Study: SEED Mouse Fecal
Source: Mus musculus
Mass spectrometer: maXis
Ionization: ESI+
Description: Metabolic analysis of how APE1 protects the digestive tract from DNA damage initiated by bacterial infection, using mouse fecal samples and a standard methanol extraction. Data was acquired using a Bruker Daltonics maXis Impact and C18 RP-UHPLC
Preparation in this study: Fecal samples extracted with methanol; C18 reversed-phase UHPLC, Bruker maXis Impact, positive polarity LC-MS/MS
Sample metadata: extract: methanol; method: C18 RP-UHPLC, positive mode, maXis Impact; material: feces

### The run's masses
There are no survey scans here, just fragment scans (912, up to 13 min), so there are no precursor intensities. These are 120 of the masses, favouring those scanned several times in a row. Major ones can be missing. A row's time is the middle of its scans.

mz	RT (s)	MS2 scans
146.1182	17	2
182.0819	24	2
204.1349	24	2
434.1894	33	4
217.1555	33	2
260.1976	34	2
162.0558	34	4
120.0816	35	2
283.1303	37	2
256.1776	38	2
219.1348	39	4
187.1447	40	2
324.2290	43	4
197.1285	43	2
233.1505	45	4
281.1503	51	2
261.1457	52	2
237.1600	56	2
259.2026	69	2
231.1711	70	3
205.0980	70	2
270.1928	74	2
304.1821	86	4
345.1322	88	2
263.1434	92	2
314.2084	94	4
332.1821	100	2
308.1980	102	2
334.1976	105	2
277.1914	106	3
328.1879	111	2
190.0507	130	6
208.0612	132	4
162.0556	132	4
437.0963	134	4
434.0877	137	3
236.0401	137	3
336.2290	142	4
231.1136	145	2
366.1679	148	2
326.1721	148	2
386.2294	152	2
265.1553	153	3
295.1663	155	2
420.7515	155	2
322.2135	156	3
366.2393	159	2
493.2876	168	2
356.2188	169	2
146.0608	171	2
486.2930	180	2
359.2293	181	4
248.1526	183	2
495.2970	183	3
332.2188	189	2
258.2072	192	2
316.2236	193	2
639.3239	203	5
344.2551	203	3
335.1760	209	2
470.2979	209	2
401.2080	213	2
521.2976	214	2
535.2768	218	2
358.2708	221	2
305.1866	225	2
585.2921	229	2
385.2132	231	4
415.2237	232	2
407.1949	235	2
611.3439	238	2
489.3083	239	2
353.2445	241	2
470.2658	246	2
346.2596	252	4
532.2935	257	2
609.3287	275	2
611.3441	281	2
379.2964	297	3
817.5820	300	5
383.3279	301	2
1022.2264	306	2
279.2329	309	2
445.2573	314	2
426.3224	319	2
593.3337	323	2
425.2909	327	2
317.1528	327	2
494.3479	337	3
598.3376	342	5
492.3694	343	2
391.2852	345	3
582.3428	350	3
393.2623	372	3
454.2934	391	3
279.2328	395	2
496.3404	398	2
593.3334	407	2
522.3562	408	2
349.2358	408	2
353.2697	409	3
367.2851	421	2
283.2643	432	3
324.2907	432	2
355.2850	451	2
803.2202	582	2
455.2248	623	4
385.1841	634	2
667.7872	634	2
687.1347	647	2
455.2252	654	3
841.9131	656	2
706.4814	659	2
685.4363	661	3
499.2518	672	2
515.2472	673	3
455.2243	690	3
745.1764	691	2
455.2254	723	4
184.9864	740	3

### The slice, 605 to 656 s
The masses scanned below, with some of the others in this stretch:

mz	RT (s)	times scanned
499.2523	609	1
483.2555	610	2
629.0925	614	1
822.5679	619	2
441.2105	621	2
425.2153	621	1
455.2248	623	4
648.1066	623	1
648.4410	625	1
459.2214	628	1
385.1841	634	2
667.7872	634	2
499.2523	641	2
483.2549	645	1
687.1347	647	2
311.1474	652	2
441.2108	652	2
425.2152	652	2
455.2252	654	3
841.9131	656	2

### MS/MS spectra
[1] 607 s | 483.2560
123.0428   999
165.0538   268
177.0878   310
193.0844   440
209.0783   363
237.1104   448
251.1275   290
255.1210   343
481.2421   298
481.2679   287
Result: Formula: undetermined. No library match.

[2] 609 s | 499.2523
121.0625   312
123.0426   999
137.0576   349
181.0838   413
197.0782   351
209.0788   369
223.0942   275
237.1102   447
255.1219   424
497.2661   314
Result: Tentative composition C23H40NaO10+. This scan alone may not settle the call.
Peaks: 255.1219 C11H20NaO5+ | 237.1102 C11H18NaO4+ | 223.0942 C10H16NaO4+ | 209.0788 C9H14NaO4+ | 181.0838 C8H14NaO3+ | 137.0576 C6H10NaO2+ | 123.0426 C5H8NaO2+ | 121.0625 C6H10NaO+

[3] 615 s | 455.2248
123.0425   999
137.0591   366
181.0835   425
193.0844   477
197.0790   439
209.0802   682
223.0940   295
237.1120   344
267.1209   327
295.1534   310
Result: Tentative composition C21H36NaO9+. This scan alone may not settle the call.
Peaks: 295.1534 C14H24NaO5+ | 267.1209 C12H20NaO5+ | 237.1120 C11H18NaO4+ | 209.0802 C9H14NaO4+ | 197.0790 C8H14NaO4+ | 193.0844 C9H14NaO3+ | 181.0835 C8H14NaO3+ | 123.0425 C5H8NaO2+

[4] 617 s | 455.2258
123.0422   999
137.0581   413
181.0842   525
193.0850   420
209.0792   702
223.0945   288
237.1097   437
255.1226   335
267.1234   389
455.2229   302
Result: Likely formula C21H36O9 ([M+Na]+, ion C21H36NaO9+). This scan alone may not settle the call.
Peaks: 455.2229 C21H36NaO9+ precursor | 267.1234 C14H19O5+ | 255.1226 C11H20NaO5+ | 237.1097 C11H18NaO4+ | 223.0945 C10H16NaO4+ | 209.0792 C9H14NaO4+ | 193.0850 C9H14NaO3+ | 181.0842 C8H14NaO3+ | 137.0581 C6H10NaO2+ | 123.0422 C5H8NaO2+

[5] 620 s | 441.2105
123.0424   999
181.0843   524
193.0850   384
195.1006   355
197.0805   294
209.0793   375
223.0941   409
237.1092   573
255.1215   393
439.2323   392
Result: Likely formula C20H34O9 ([M+Na]+, ion C20H34NaO9+). This scan alone may not settle the call.
Peaks: 255.1215 C11H20NaO5+ | 223.0941 C10H16NaO4+ | 209.0793 C9H14NaO4+ | 197.0805 C8H14NaO4+ | 195.1006 C9H16NaO3+ | 193.0850 C9H14NaO3+ | 181.0843 C8H14NaO3+ | 123.0424 C5H8NaO2+

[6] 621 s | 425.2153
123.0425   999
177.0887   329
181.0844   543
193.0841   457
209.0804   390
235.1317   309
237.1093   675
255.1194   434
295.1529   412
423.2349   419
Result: Likely formula C20H34O8 ([M+Na]+, ion C20H34NaO8+). This scan alone may not settle the call.
Peaks: 295.1529 C14H24NaO5+ | 235.1317 C12H20NaO3+ | 209.0804 C9H14NaO4+ | 193.0841 C9H14NaO3+ | 181.0844 C8H14NaO3+ | 177.0887 C9H14NaO2+ | 123.0425 C5H8NaO2+

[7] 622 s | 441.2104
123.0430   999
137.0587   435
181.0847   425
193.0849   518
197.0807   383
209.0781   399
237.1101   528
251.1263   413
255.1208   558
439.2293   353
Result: Likely formula C20H34O9 ([M+Na]+, ion C20H34NaO9+). This scan alone may not settle the call.
Peaks: 255.1208 C11H20NaO5+ | 251.1263 C12H20NaO4+ | 237.1101 C11H18NaO4+ | 193.0849 C9H14NaO3+ | 181.0847 C8H14NaO3+ | 137.0587 C6H10NaO2+ | 123.0430 C5H8NaO2+

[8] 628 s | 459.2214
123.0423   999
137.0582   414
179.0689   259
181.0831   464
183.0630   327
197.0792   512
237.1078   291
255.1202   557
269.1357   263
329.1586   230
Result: Tentative composition C20H36NaO10+. This ion alone may not settle the call.
Peaks: 329.1586 C14H26NaO7+ | 197.0792 C8H14NaO4+ | 183.0630 C7H12NaO4+ | 179.0689 C8H12NaO3+ | 137.0582 C6H10NaO2+ | 123.0423 C5H8NaO2+

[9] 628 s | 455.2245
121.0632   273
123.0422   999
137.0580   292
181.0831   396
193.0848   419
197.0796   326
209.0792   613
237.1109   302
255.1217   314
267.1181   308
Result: Likely formula C21H36O9 ([M+Na]+, ion C21H36NaO9+). This scan alone may not settle the call.
Peaks: 255.1217 C11H20NaO5+ | 237.1109 C11H18NaO4+ | 209.0792 C9H14NaO4+ | 197.0796 C8H14NaO4+ | 193.0848 C9H14NaO3+ | 137.0580 C6H10NaO2+ | 123.0422 C5H8NaO2+ | 121.0632 C6H10NaO+

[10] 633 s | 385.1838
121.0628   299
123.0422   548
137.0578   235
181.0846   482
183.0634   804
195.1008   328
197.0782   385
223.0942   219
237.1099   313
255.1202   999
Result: Tentative composition C17H30NaO8+.
Peaks: 237.1099 C11H18NaO4+ | 223.0942 C10H16NaO4+ | 195.1008 C9H16NaO3+ | 183.0634 C7H12NaO4+ | 181.0846 C8H14NaO3+ | 137.0578 C6H10NaO2+ | 123.0422 C5H8NaO2+ | 121.0628 C6H10NaO+

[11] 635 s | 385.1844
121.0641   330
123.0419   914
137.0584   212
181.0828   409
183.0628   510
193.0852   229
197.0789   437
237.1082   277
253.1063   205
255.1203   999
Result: Tentative composition C17H30NaO8+.
Peaks: 255.1203 C11H20NaO5+ | 253.1063 C11H18NaO5+ | 197.0789 C8H14NaO4+ | 193.0852 C9H14NaO3+ | 183.0628 C7H12NaO4+ | 137.0584 C6H10NaO2+ | 123.0419 C5H8NaO2+

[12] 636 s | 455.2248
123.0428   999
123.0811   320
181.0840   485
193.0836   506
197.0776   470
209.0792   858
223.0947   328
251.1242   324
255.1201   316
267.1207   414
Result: Likely formula C21H36O9 ([M+Na]+, ion C21H36NaO9+). This scan alone may not settle the call.
Peaks: 267.1207 C12H20NaO5+ | 223.0947 C10H16NaO4+ | 209.0792 C9H14NaO4+ | 193.0836 C9H14NaO3+ | 181.0840 C8H14NaO3+ | 123.0811 C8H11O+ | 123.0428 C5H8NaO2+

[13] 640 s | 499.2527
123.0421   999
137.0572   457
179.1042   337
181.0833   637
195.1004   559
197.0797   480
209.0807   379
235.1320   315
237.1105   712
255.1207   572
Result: Tentative composition C23H40NaO10+. This scan alone may not settle the call.
Peaks: 255.1207 C11H20NaO5+ | 237.1105 C11H18NaO4+ | 235.1320 C12H20NaO3+ | 209.0807 C9H14NaO4+ | 197.0797 C8H14NaO4+ | 195.1004 C9H16NaO3+ | 179.1042 C9H16NaO2+ | 137.0572 C6H10NaO2+ | 123.0421 C5H8NaO2+

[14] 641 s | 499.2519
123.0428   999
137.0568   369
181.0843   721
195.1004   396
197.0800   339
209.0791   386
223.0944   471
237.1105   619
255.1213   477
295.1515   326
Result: Tentative composition C23H40NaO10+. This scan alone may not settle the call.
Peaks: 255.1213 C11H20NaO5+ | 237.1105 C11H18NaO4+ | 223.0944 C10H16NaO4+ | 209.0791 C9H14NaO4+ | 197.0800 C8H14NaO4+ | 195.1004 C9H16NaO3+ | 181.0843 C8H14NaO3+ | 123.0428 C5H8NaO2+

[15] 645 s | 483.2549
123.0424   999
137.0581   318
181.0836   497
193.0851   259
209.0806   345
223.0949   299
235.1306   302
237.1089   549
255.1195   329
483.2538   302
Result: Tentative composition C23H40NaO9+. This scan alone may not settle the call.
Peaks: 483.2538 C23H40NaO9+ precursor | 255.1195 C20H15+ | 235.1306 C12H20NaO3+ | 223.0949 C10H16NaO4+ | 209.0806 C9H14NaO4+ | 193.0851 C9H14NaO3+ | 181.0836 C8H14NaO3+ | 137.0581 C6H10NaO2+ | 123.0424 C5H8NaO2+

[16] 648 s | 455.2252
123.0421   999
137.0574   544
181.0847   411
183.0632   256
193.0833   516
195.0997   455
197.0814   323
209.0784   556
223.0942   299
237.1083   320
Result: Likely formula C21H36O9 ([M+Na]+, ion C21H36NaO9+).
Peaks: 223.0942 C10H16NaO4+ | 197.0814 C10H13O4+ | 195.0997 C9H16NaO3+ | 183.0632 C7H12NaO4+ | 181.0847 C8H14NaO3+ | 137.0574 C6H10NaO2+ | 123.0421 C5H8NaO2+

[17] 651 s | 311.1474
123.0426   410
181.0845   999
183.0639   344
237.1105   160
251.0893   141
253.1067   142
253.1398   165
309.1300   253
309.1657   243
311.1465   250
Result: Tentative composition C14H24NaO6+. This spectrum alone may not be enough to confirm it.
Peaks: 311.1465 C14H24NaO6+ precursor | 253.1067 C11H18NaO5+ (loss of C3H6O) | 251.0893 C11H16NaO5+ (loss of C3H8O) | 237.1105 C11H18NaO4+ (loss of C3H6O2) | 183.0639 C7H12NaO4+ | 181.0845 C8H14NaO3+ | 123.0426 C5H8NaO2+

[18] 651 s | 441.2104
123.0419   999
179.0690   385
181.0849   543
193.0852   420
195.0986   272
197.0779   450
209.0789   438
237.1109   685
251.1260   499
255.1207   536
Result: Likely formula C20H34O9 ([M+Na]+, ion C20H34NaO9+). This scan alone may not settle the call.
Peaks: 255.1207 C11H20NaO5+ | 251.1260 C12H20NaO4+ | 237.1109 C11H18NaO4+ | 209.0789 C9H14NaO4+ | 193.0852 C9H14NaO3+ | 181.0849 C8H14NaO3+ | 179.0690 C8H12NaO3+ | 123.0419 C5H8NaO2+

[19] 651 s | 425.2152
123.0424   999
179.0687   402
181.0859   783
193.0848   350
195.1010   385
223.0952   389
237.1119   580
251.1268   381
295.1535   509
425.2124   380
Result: Likely formula C20H34O8 ([M+Na]+, ion C20H34NaO8+).
Peaks: 295.1535 C14H24NaO5+ | 251.1268 C12H20NaO4+ | 237.1119 C11H18NaO4+ | 223.0952 C10H16NaO4+ | 195.1010 C9H16NaO3+ | 193.0848 C9H14NaO3+ | 181.0859 C10H13O3+ | 179.0687 C8H12NaO3+ | 123.0424 C5H8NaO2+

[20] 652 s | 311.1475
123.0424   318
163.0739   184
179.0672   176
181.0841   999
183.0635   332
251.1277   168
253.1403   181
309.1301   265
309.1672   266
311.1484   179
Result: Tentative composition C14H24NaO6+. This spectrum alone may not be enough to confirm it.
Peaks: 311.1484 C14H24NaO6+ precursor | 251.1277 C12H20NaO4+ (loss of C2H4O2) | 183.0635 C7H12NaO4+ | 181.0841 C8H14NaO3+ | 163.0739 C8H12NaO2+ | 123.0424 C5H8NaO2+

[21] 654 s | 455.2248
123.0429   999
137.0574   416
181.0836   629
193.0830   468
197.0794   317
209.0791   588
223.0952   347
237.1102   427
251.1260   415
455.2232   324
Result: Likely formula C21H36O9 ([M+Na]+, ion C21H36NaO9+). This scan alone may not settle the call.
Peaks: 455.2232 C21H36NaO9+ precursor | 251.1260 C12H20NaO4+ | 237.1102 C11H18NaO4+ | 223.0952 C10H16NaO4+ | 209.0791 C9H14NaO4+ | 197.0794 C8H14NaO4+ | 181.0836 C8H14NaO3+ | 137.0574 C6H10NaO2+ | 123.0429 C5H8NaO2+

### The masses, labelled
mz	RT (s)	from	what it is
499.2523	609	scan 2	tentatively C23H40NaO10+
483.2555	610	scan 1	no label
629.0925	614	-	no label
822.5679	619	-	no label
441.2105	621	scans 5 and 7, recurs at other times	probably C20H34O9 [M+Na]+ (perhaps background, or a peak's tail)
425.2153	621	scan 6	probably C20H34O8 [M+Na]+
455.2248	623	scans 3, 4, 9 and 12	probably C21H36O9 [M+Na]+
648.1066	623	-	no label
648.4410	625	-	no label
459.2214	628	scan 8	tentatively C20H36NaO10+
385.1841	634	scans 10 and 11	tentatively C17H30NaO8+
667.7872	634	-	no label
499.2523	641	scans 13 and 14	tentatively C23H40NaO10+
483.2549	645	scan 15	tentatively C23H40NaO9+
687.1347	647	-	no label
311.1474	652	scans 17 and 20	tentatively C14H24NaO6+
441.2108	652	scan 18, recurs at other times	probably C20H34O9 [M+Na]+ (perhaps background, or a peak's tail)
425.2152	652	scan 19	probably C20H34O8 [M+Na]+
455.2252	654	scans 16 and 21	probably C21H36O9 [M+Na]+
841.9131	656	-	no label